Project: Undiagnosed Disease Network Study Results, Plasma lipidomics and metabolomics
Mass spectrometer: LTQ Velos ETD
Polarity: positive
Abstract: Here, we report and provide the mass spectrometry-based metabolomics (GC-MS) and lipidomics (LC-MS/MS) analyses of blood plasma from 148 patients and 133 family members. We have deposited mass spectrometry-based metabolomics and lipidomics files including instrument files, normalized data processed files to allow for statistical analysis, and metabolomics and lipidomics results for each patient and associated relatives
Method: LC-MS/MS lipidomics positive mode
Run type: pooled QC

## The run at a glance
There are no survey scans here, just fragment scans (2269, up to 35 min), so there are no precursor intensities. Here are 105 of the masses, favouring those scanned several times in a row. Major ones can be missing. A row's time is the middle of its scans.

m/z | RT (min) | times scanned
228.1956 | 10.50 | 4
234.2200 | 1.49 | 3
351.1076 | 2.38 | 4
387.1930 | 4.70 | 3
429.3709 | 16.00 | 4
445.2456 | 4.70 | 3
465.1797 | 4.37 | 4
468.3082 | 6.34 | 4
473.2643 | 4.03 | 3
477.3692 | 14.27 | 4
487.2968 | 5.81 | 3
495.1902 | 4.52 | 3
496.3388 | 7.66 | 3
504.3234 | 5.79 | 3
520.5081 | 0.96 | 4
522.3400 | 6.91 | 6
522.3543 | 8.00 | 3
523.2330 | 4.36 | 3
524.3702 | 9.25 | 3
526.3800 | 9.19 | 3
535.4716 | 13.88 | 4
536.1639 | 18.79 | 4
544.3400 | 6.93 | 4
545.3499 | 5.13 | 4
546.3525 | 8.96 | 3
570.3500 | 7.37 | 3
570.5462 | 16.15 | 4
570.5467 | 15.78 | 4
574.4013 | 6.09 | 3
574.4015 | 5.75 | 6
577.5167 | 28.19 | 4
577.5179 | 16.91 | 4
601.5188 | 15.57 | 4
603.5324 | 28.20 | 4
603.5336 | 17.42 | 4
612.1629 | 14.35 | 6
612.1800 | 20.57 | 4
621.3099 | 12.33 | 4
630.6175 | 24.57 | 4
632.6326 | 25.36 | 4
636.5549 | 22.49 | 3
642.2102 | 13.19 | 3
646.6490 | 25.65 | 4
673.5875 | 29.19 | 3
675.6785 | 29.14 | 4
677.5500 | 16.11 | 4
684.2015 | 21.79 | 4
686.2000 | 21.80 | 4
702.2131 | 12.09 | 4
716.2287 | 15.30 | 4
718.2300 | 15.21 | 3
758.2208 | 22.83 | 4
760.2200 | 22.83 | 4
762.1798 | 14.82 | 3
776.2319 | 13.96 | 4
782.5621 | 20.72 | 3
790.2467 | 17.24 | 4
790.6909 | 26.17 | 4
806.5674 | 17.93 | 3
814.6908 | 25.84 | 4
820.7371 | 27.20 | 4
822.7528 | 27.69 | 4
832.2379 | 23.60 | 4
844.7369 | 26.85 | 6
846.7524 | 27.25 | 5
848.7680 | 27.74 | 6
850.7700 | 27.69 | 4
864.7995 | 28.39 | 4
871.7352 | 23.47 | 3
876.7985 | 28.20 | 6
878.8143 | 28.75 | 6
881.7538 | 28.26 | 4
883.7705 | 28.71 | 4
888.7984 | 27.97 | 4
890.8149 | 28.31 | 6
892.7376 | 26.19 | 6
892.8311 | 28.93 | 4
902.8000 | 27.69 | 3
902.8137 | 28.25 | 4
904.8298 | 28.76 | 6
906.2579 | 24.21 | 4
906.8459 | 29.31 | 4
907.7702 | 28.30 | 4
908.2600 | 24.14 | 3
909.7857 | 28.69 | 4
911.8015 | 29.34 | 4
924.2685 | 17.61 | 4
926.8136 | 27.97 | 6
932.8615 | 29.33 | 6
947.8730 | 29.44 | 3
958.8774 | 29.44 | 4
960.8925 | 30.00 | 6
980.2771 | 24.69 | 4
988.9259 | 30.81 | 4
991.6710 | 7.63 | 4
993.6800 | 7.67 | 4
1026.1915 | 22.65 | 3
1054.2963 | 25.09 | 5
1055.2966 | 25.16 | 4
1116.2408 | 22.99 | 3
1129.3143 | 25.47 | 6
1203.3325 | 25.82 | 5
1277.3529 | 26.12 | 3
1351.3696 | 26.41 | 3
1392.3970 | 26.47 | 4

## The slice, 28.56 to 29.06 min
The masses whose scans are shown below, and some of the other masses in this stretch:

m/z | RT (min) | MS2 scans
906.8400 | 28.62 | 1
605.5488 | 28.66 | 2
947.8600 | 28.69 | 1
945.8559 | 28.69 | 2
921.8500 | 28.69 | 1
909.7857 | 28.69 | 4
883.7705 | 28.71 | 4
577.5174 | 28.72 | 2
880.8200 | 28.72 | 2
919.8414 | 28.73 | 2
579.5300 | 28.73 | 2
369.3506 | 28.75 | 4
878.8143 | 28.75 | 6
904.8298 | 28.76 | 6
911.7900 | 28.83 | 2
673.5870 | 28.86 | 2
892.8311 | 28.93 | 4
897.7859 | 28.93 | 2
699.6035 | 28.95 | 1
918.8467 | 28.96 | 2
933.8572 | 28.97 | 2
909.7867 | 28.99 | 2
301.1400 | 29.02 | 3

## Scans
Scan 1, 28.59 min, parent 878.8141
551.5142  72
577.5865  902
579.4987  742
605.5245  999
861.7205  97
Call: Ion formula probably C55H108NO6+.

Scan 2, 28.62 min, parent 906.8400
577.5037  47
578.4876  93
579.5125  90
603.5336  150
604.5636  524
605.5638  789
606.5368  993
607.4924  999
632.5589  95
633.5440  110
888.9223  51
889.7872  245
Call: Ion formula probably C57H110NO6+. What was isolated is the M+2 isotope of that ion.

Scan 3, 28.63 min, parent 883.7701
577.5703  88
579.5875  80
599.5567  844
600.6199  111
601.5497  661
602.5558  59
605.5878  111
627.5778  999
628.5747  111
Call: The ion is C55H104NaO6+. This scan alone may not settle the call.

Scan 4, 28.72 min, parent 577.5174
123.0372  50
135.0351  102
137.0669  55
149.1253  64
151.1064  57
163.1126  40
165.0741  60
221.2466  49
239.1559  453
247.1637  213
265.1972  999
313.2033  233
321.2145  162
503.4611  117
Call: The ion is C37H69O4+. This scan alone may not settle the call.

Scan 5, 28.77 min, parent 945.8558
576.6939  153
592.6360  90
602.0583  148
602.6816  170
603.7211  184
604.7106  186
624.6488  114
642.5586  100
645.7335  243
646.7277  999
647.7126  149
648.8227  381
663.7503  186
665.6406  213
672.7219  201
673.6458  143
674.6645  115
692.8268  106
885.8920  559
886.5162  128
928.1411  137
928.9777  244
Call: Ion formula probably C59H113N2O6+. This ion alone may not settle the call.

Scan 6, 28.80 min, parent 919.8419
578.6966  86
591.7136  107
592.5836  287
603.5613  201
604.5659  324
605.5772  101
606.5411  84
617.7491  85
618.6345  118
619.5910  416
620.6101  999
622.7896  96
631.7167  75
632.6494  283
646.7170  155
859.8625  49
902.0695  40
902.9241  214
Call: Ion formula probably C57H111N2O6+. This ion alone may not settle the call. (p = 0.58).
Peaks: m/z 604.5659 C39H74NO3+

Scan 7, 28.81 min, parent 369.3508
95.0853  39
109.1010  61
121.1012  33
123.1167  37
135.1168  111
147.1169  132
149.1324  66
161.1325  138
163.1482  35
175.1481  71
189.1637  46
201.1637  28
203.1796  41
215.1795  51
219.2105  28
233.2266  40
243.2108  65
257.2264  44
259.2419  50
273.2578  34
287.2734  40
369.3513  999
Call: The ion is C27H45+. (p = 1.00). Likely class: Steroids and steroid derivatives.
Peaks: m/z 95.0853 C7H11+; m/z 109.1010 C8H13+; m/z 121.1012 C9H13+; m/z 123.1167 C9H15+; m/z 135.1168 C10H15+; m/z 147.1169 C11H15+; m/z 149.1324 C11H17+; m/z 161.1325 C12H17+; m/z 163.1482 C12H19+; m/z 175.1481 C13H19+; m/z 189.1637 C14H21+; m/z 201.1637 C15H21+; m/z 203.1796 C15H23+; m/z 215.1795 C16H23+; m/z 219.2105 C16H27+; m/z 233.2266 C17H29+; m/z 243.2108 C18H27+; m/z 257.2264 C19H29+; m/z 259.2419 C19H31+; m/z 273.2578 C20H33+ (C7H12 lost); m/z 287.2734 C21H35+ (C6H10 lost); m/z 369.3513 precursor

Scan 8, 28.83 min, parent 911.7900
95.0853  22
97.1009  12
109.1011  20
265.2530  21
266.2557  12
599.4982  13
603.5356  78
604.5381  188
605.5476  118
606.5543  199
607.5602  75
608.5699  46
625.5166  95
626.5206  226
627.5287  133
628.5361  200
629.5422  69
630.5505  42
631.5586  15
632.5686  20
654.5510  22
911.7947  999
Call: Ion formula probably C57H106NaO6+. What was isolated is the M+2 isotope of that ion. (p = 0.80)

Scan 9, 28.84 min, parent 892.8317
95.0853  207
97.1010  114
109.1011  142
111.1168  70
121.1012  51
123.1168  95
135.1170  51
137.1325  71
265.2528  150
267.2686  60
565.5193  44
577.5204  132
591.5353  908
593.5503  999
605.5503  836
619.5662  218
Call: Level 3: TG 53:1 | C56H106O6 | [M+NH4]+.
Peaks: m/z 95.0853 C7H11+; m/z 97.1010 C7H13+; m/z 109.1011 C8H13+; m/z 111.1168 C8H15+; m/z 121.1012 C9H13+; m/z 123.1168 C9H15+; m/z 135.1170 C10H15+; m/z 137.1325 C10H17+; m/z 265.2528 C18H33O+; m/z 267.2686 C18H35O+; m/z 565.5193 C36H69O4+; m/z 577.5204 C37H69O4+; m/z 591.5353 C38H71O4+; m/z 593.5503 C38H73O4+; m/z 605.5503 C39H73O4+; m/z 619.5662 C40H75O4+

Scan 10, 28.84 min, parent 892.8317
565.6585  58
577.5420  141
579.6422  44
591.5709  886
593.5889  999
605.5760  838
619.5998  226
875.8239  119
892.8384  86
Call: The ion is C56H110NO6+. (p = 0.96). Likely class: Glycerolipids.
Peaks: m/z 579.6422 C40H83O+; m/z 591.5709 C39H75O3+; m/z 593.5889 C39H77O3+; m/z 619.5998 C41H79O3+; m/z 892.8384 precursor

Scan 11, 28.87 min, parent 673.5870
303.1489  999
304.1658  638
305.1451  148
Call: The ion is C45H78NaO2+. This scan alone may not settle the call.

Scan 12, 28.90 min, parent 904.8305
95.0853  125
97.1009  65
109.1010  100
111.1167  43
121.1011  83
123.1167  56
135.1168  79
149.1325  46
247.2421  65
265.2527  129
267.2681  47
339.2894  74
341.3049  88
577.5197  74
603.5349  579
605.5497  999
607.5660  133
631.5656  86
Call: Lipid: TG 54:2 (C57H106O6, [M+NH4]+).
Peaks: m/z 95.0853 C7H11+; m/z 97.1009 C7H13+; m/z 109.1010 C8H13+; m/z 111.1167 C8H15+; m/z 121.1011 C9H13+; m/z 123.1167 C9H15+; m/z 135.1168 C10H15+; m/z 149.1325 C11H17+; m/z 247.2421 C18H31+; m/z 265.2527 C18H33O+; m/z 267.2681 C18H35O+; m/z 339.2894 C21H39O3+; m/z 341.3049 C21H41O3+; m/z 577.5197 C37H69O4+; m/z 603.5349 C39H71O4+; m/z 605.5497 C39H73O4+; m/z 607.5660 C39H75O4+; m/z 631.5656 C41H75O4+

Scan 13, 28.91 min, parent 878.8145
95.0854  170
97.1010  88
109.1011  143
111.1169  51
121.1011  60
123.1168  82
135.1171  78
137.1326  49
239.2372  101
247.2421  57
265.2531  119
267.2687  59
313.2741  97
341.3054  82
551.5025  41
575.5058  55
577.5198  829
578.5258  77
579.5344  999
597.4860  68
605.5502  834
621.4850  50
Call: triacylglycerol; TG 52:1; C55H104O6; [M+NH4]+.
Peaks: m/z 95.0854 C7H11+; m/z 97.1010 C7H13+; m/z 109.1011 C8H13+; m/z 111.1169 C8H15+; m/z 121.1011 C9H13+; m/z 123.1168 C9H15+; m/z 135.1171 C10H15+; m/z 137.1326 C10H17+; m/z 239.2372 C16H31O+; m/z 247.2421 C18H31+; m/z 265.2531 C18H33O+; m/z 267.2687 C18H35O+; m/z 313.2741 C19H37O3+; m/z 341.3054 C21H41O3+; m/z 551.5025 C35H67O4+; m/z 577.5198 C37H69O4+; m/z 579.5344 C37H71O4+; m/z 605.5502 C39H73O4+

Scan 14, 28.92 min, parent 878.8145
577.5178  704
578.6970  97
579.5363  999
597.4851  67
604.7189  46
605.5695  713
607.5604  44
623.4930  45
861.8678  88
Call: Likely formula C55H104O6 ([M+NH4]+, ion C55H108NO6+). (p = 0.96).
Peaks: m/z 577.5178 C37H69O4+; m/z 579.5363 C37H71O4+

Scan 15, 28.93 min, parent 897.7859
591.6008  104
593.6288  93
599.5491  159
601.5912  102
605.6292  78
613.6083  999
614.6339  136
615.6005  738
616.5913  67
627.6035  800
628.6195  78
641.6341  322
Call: Elutes with scan 9, and the two masses fit one molecule, C56H106O6, as [M+NH4]+ there and [M+Na]+ here. So this ion is probably C56H106NaO6+.

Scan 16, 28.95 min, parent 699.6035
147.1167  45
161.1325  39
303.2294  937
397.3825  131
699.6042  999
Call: [M+Na]+ of C47H80O2; probably SE 29:1/18:2, CCCCCC=CCC=CCCCCCCCC(=O)OC1CCC2(C)C(=CCC3C2CCC2(C)C(C(C)CCC(CC)C(C)C)CCC32)C1 or a near isomer. (p = 0.79).
Peaks: m/z 147.1167 C11H15+; m/z 161.1325 C12H17+; m/z 303.2294 C18H32NaO2+; m/z 397.3825 C29H49+; m/z 699.6042 precursor

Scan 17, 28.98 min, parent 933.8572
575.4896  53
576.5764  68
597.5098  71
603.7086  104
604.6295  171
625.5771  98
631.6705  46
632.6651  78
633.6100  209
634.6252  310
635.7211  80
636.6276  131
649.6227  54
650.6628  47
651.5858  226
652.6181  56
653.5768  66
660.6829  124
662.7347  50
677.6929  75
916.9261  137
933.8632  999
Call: Ion formula probably C58H113N2O6+. This scan alone may not settle the call.

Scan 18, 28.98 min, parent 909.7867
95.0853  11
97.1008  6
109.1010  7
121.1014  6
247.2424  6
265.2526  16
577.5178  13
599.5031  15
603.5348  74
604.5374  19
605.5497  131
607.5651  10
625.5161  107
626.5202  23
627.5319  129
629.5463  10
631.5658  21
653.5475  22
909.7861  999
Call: Likely formula C57H106O6 ([M+Na]+, ion C57H106NaO6+). (p = 0.99). Likely class: Glycerolipids.
Peaks: m/z 95.0853 C7H11+; m/z 97.1008 C7H13+; m/z 109.1010 C8H13+; m/z 121.1014 C9H13+; m/z 247.2424 C18H31+; m/z 265.2526 C18H33O+; m/z 625.5161 C39H70NaO4+; m/z 629.5463 C39H74NaO4+; m/z 653.5475 C41H74NaO4+; m/z 909.7861 precursor

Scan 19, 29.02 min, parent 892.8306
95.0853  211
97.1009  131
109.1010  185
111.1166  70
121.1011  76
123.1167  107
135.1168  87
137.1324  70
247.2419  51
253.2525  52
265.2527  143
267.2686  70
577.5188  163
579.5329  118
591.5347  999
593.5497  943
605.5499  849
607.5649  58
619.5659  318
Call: [M+NH4]+ of TG 53:1, C56H106O6 (rule-based lipid annotation).
Peaks: m/z 95.0853 C7H11+; m/z 97.1009 C7H13+; m/z 109.1010 C8H13+; m/z 111.1166 C8H15+; m/z 121.1011 C9H13+; m/z 123.1167 C9H15+; m/z 135.1168 C10H15+; m/z 137.1324 C10H17+; m/z 247.2419 C18H31+; m/z 253.2525 C17H33O+; m/z 265.2527 C18H33O+; m/z 267.2686 C18H35O+; m/z 577.5188 C37H69O4+; m/z 579.5329 C37H71O4+; m/z 591.5347 C38H71O4+; m/z 593.5497 C38H73O4+; m/z 605.5499 C39H73O4+; m/z 607.5649 C39H75O4+; m/z 619.5659 C40H75O4+

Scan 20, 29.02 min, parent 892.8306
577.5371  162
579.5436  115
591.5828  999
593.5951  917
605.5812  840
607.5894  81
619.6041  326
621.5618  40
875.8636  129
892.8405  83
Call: Ion formula probably C56H110NO6+. This scan alone may not settle the call.

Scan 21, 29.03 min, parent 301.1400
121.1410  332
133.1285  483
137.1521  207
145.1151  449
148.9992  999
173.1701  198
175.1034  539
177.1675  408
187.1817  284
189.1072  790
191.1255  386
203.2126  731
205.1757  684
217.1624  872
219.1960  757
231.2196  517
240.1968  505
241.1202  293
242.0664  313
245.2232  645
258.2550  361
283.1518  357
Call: Ion formula probably C16H22NaO4+. This scan alone may not settle the call. Much of the strong signal is not assigned to this ion.

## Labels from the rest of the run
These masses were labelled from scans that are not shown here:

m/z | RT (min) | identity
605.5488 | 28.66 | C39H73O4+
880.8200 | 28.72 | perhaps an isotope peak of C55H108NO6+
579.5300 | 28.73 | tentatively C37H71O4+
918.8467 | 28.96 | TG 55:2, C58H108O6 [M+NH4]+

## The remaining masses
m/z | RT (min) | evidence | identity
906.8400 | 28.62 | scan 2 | perhaps an isotope peak of C57H110NO6+
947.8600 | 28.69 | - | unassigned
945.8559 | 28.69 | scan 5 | tentatively C59H113N2O6+
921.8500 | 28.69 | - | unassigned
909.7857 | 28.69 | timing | probably [M+Na]+ of the molecule that gives 904.8298 (TG 54:2)
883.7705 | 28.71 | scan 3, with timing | probably [M+Na]+ of the molecule that gives 878.8143 (TG 52:1)
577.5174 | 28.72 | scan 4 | probably C37H69O4+
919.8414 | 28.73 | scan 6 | tentatively C57H111N2O6+
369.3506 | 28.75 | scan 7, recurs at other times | C27H45+ (perhaps background, or a peak's tail)
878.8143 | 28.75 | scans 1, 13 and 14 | TG 52:1, C55H104O6 [M+NH4]+
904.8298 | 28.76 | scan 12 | TG 54:2, C57H106O6 [M+NH4]+
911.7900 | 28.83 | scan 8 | perhaps an isotope peak of C57H106NaO6+
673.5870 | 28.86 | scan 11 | probably C45H78NaO2+
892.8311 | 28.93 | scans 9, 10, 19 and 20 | TG 53:1, C56H106O6 [M+NH4]+
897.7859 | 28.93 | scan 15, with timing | probably [M+Na]+ of the molecule that gives 892.8311 (TG 53:1)
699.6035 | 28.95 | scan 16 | likely SE 29:1/18:2 or an isomer, C47H80O2 [M+Na]+
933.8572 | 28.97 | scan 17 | tentatively C58H113N2O6+
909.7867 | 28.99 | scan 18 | probably C57H106O6 [M+Na]+
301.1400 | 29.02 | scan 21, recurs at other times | tentatively C16H22NaO4+ (the spectrum may be mixed) (perhaps background, or a peak's tail)

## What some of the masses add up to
- At 28.75 min, 2 masses probably come from one molecule, TG 52:1 (C55H104O6): 878.8143 [M+NH4]+ and 883.7705 [M+Na]+.
- At 28.76 min, 2 masses probably come from one molecule, TG 54:2 (C57H106O6): 904.8298 [M+NH4]+ and 909.7857 [M+Na]+.
- At 28.93 min, 2 masses probably come from one molecule, TG 53:1 (C56H106O6): 892.8311 [M+NH4]+ and 897.7859 [M+Na]+.